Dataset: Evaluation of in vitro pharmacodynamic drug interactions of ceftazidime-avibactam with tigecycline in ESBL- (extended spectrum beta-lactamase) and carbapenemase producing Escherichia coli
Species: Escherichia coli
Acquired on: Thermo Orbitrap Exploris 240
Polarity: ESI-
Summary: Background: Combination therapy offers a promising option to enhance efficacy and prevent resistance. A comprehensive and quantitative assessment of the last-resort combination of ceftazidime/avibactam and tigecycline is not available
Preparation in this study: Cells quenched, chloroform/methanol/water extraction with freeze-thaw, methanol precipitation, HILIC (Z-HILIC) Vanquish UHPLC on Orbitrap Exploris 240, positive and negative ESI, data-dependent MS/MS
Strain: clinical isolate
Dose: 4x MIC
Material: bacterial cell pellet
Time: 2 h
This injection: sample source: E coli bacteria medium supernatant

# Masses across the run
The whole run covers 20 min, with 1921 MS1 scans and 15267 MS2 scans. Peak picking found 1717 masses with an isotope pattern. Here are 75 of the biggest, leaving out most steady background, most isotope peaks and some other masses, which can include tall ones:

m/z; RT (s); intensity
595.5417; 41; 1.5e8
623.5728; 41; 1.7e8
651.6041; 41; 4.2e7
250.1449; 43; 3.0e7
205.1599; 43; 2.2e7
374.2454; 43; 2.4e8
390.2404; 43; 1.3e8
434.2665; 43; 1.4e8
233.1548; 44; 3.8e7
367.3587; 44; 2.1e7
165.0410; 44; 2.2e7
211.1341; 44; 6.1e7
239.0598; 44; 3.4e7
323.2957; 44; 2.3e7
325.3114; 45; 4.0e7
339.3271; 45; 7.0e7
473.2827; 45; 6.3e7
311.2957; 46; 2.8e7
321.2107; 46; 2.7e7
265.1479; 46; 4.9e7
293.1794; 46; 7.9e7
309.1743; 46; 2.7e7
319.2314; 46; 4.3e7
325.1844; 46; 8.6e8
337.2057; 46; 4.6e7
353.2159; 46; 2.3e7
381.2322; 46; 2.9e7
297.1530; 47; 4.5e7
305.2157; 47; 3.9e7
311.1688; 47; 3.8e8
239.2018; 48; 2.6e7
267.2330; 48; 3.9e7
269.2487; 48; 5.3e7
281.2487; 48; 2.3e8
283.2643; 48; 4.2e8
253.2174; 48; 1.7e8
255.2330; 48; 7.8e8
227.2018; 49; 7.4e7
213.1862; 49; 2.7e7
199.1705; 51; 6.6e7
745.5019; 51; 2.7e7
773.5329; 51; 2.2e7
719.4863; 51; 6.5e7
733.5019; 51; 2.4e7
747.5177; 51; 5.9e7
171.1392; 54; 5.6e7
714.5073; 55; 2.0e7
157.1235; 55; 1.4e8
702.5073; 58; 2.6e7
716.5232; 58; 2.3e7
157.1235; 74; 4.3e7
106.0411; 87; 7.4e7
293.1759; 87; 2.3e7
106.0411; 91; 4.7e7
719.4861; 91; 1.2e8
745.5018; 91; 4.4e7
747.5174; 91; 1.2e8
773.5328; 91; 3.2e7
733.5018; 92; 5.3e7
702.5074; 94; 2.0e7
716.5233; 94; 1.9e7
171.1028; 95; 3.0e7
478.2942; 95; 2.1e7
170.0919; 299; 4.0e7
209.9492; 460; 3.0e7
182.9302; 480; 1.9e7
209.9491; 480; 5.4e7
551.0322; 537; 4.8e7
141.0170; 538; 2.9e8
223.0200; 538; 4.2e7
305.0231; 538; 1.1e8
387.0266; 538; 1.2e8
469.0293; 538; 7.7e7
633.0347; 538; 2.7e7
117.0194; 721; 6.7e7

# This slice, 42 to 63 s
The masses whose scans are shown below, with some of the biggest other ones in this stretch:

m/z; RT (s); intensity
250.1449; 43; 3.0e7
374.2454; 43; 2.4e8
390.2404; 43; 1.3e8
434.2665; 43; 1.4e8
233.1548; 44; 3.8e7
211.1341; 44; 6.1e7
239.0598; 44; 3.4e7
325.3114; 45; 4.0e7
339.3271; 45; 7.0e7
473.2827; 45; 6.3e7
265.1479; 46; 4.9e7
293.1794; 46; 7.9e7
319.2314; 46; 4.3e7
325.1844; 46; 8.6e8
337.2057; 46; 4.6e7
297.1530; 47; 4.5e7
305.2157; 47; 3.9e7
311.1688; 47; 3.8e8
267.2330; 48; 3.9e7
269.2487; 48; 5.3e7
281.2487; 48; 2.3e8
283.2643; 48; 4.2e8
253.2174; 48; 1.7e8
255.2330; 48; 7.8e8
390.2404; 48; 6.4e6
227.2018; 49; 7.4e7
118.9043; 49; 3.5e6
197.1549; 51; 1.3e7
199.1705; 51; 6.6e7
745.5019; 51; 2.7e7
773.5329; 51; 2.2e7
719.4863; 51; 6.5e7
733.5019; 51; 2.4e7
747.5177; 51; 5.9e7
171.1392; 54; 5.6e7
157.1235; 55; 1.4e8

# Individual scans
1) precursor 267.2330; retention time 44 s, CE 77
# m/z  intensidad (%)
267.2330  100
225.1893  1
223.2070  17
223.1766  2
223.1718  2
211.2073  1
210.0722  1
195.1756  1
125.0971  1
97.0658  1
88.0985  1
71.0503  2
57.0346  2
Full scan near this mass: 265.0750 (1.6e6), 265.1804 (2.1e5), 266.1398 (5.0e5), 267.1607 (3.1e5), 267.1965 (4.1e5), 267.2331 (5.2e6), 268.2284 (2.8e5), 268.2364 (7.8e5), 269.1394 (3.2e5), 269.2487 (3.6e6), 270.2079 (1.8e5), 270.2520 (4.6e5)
Ion formula C17H31O2-; adduct and structure open. Confidence 1.00. Likely class: Fatty Acyls. Possibly formed in the source.
Fragment ions:
- 57.0346 C3H5O-
- 71.0503 C4H7O-
- 97.0658 C6H9O-
- 125.0971 C8H13O-
- 195.1756 C13H23O- (C4H8O lost)
- 211.2073 C14H27O- (C3H4O lost)
- 223.2070 C15H27O- (C2H4O lost)
- 267.2330 precursor

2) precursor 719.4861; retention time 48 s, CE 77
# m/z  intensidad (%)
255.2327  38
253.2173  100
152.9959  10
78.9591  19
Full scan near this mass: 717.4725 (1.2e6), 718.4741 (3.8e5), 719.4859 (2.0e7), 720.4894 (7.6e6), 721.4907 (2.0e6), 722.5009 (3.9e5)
PG 16:0_16:1, C38H73O10P, [M-H]-; phosphatidylglycerol (or its isomer BMP) by its class-specific fragments. Double-bond positions are not determined.
Fragment ions:
- 78.9591 O3P-
- 152.9959 C3H6O5P-
- 253.2173 C16H29O2-
- 255.2327 C16H31O2-

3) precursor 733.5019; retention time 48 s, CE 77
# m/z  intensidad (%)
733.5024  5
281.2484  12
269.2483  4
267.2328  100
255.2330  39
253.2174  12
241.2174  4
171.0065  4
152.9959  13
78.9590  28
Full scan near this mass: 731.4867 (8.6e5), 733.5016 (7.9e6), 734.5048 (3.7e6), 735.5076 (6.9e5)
Lipid: PG 16:0_17:1 (C39H75O10P, [M-H]-). Chain lengths come from the fragments; sn-positions and double-bond positions are open.
Fragment ions:
- 78.9590 O3P-
- 152.9959 C3H6O5P-
- 171.0065 C3H8O6P-
- 241.2174 C15H29O2-
- 253.2174 C16H29O2-
- 255.2330 C16H31O2-
- 267.2328 C17H31O2-
- 269.2483 C17H33O2-
- 281.2484 C18H33O2-
- 733.5024 precursor

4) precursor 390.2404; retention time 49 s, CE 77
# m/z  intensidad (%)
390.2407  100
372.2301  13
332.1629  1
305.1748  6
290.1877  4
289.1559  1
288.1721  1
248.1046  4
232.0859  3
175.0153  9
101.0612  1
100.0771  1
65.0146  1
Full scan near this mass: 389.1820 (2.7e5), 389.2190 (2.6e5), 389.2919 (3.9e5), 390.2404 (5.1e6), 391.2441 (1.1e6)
Likely formula C21H33N3O4 ([M-H]-, ion C21H32N3O4-). Confidence 0.91.
Chance of each structure for C21H33N3O4 [M-H]-:
- CC(C)(C)C(=O)Nc1cc(NC(=O)C(C)(C)C)c(O)c(NC(=O)C(C)(C)C)c1 (in silico): 14%
- CC(C)(C)NC(=O)c1cc(NC(=O)C(C)(C)C)c(O)c(NC(=O)C(C)(C)C)c1: 6%
- CC(C)(C)NC(=O)c1cc(NC(=O)C(C)(C)C)cc(NC(=O)C(C)(C)C)c1O: 3%
- something else: 77%
Fragment ions:
- 65.0146 C3HN2-
- 100.0771 C5H10NO-
- 101.0612 C5H9O2-
- 232.0859 C12H12N2O3-•
- 248.1046 C12H14N3O3-
- 288.1721 C16H22N3O2-
- 289.1559 C16H21N2O3-
- 290.1877 C16H24N3O2-
- 332.1629 C17H22N3O4- (C4H10 lost)
- 372.2301 C21H30N3O3- (H2O lost)
- 390.2407 precursor

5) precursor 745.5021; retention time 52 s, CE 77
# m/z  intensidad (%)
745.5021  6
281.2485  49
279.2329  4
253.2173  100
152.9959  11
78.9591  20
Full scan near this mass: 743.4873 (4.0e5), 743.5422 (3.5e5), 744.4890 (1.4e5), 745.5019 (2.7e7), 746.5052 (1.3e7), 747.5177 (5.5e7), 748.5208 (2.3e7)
[M-H]- of PG 16:1_18:1, C40H75O10P (rule-based lipid annotation).
Fragment ions:
- 78.9591 O3P-
- 152.9959 C3H6O5P-
- 253.2173 C16H29O2-
- 279.2329 C18H31O2-
- 281.2485 C18H33O2-
- 745.5021 precursor

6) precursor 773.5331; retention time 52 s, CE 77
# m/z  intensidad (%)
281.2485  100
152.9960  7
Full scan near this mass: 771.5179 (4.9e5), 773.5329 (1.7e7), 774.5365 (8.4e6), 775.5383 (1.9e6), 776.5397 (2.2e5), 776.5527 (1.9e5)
The fragments point to phosphatidylglycerol (or its isomer BMP): PG 18:1_18:1, C42H79O10P, [M-H]-. Chain lengths come from the fragments; sn-positions and double-bond positions are open.
Fragment ions:
- 152.9960 C3H6O5P-
- 281.2485 C18H33O2-

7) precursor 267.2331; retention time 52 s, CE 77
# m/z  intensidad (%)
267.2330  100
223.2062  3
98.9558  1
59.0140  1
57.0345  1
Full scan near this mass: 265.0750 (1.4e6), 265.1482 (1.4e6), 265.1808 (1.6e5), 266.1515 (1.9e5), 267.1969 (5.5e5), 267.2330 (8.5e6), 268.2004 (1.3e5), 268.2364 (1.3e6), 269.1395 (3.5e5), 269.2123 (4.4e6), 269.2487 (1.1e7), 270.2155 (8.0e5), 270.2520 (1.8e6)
Ion formula C17H31O2-; adduct and structure open. Confidence 1.00. Likely class: Fatty Acyls. Possibly formed in the source.
Fragment ions:
- 57.0345 C3H5O-
- 59.0140 C2H3O2-
- 223.2062 C15H27O- (C2H4O lost)
- 267.2330 precursor

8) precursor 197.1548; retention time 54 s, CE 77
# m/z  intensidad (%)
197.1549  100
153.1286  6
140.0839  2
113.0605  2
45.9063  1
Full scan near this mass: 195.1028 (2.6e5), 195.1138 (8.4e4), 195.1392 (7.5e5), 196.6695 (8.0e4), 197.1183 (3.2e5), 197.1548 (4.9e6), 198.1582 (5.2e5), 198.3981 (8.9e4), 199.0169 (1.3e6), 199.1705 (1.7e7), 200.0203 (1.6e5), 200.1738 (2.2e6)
Likely formula C12H22O2 ([M-H]-, ion C12H21O2-). Confidence 0.79.
Chance of each structure for C12H22O2 [M-H]-:
- 4-pentylcyclohexane-1-carboxylic acid, CCCCCC1CCC(C(=O)O)CC1: 7%
- 5-ethyl-2-methylnon-2-enoic acid, CCCCC(CC)CC=C(C)C(=O)O: 3%
- something else: 90%
Fragment ions:
- 113.0605 C6H9O2- (C6H12 lost)
- 153.1286 C10H17O- (C2H4O lost)
- 197.1549 precursor

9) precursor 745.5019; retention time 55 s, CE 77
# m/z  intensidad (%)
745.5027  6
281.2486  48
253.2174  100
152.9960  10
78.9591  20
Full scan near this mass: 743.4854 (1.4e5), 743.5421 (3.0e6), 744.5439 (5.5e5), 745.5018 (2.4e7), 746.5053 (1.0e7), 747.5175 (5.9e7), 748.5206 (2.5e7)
Fragments are those of a phosphatidylglycerol (or its isomer BMP). Mass fits PG 16:1_18:1, C40H75O10P, as [M-H]-. Chain lengths come from the fragments; sn-positions and double-bond positions are open.
Fragment ions:
- 78.9591 O3P-
- 152.9960 C3H6O5P-
- 253.2174 C16H29O2-
- 281.2486 C18H33O2-
- 745.5027 precursor

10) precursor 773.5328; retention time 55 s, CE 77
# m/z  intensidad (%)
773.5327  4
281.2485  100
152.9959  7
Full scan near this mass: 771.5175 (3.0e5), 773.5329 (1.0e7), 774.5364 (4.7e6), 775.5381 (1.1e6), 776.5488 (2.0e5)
phosphatidylglycerol (or its isomer BMP); PG 18:1_18:1; C42H79O10P; [M-H]-. Chain lengths come from the fragments; sn-positions and double-bond positions are open.
Fragment ions:
- 152.9959 C3H6O5P-
- 281.2485 C18H33O2-
- 773.5327 precursor

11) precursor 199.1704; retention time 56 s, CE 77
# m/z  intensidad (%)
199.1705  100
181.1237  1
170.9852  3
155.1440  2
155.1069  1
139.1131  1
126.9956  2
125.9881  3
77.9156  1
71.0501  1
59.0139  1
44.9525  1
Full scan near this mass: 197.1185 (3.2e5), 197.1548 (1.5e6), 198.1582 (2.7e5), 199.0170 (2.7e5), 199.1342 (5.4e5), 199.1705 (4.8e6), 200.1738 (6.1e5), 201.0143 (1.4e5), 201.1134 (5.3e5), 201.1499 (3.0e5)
Ion formula C12H23O2-; adduct and structure open.

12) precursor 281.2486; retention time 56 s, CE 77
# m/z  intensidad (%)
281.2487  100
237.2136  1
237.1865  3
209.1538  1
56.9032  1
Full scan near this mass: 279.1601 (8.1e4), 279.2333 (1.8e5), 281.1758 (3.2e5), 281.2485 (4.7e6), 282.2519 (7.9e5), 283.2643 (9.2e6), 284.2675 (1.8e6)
Ion formula C18H33O2-; adduct and structure open. Possibly formed in the source. Confidence 0.99.
Fragment ions:
- 209.1538 C13H21O2- (C5H12 lost)
- 237.1865 C15H25O2- (C3H8 lost)
- 281.2487 precursor

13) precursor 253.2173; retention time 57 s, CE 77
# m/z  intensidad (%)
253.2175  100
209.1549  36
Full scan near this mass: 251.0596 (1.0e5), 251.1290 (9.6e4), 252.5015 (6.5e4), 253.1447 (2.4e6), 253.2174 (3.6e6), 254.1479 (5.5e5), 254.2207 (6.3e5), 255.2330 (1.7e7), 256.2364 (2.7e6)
Ion formula C16H29O2-; adduct and structure open. Possibly formed in the source. Confidence 1.00.
Fragment ions:
- 209.1549 C13H21O2- (C3H8 lost)
- 253.2175 precursor

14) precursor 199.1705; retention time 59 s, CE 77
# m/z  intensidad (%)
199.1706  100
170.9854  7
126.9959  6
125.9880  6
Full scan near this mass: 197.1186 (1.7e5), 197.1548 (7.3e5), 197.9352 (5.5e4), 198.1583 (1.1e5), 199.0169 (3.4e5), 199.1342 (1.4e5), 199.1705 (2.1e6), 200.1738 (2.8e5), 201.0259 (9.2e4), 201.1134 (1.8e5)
Ion formula C12H23O2-; adduct and structure open.

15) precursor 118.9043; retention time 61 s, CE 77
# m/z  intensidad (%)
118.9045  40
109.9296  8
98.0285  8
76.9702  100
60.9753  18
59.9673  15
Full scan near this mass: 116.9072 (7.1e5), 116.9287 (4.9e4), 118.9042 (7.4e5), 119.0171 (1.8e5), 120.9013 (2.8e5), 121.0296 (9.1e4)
Reads as inorganic or metal-containing ion. Confidence 0.80.

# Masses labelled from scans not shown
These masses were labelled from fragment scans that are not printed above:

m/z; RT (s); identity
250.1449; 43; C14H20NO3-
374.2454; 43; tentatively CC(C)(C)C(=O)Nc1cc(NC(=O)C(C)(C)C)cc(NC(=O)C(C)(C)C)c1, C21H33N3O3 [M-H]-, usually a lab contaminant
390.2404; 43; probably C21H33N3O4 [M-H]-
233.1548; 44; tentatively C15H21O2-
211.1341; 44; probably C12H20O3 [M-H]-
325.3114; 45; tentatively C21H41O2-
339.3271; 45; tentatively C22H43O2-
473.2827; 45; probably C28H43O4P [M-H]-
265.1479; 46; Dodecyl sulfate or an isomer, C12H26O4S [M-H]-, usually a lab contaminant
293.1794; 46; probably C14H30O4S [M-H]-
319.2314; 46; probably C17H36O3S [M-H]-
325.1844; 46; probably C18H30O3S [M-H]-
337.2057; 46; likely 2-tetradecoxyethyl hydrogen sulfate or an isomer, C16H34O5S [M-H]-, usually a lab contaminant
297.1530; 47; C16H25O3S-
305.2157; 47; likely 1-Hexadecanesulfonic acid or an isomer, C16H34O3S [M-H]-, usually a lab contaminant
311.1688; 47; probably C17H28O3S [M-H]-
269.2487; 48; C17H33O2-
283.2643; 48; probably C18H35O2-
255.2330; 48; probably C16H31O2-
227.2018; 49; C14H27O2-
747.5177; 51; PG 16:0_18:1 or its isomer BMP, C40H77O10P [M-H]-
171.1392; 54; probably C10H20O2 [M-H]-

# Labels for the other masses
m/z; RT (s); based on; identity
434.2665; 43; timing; probably [M+CH3COO]- of the molecule that gives 374.2454 (C21H33N3O3), usually a lab contaminant
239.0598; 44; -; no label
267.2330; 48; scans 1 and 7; C17H31O2-
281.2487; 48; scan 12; C18H33O2-
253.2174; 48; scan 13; C16H29O2-
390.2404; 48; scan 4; probably C21H33N3O4 [M-H]-
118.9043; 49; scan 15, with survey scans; probably an isotope peak of 116.9072
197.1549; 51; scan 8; probably C12H22O2 [M-H]-
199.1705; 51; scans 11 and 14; probably C12H23O2-
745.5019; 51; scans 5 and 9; PG 16:1_18:1 or its isomer BMP, C40H75O10P [M-H]-
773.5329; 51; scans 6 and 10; PG 18:1_18:1 or its isomer BMP, C42H79O10P [M-H]-
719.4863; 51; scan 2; PG 16:0_16:1 or its isomer BMP, C38H73O10P [M-H]-
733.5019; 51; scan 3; PG 16:0_17:1 or its isomer BMP, C39H75O10P [M-H]-
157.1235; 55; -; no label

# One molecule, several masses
- At 43 s, 2 masses probably come from one molecule, tentatively CC(C)(C)C(=O)Nc1cc(NC(=O)C(C)(C)C)cc(NC(=O)C(C)(C)C)c1 (C21H33N3O3), usually a lab contaminant: 374.2454 [M-H]- and 434.2665 [M+CH3COO]-.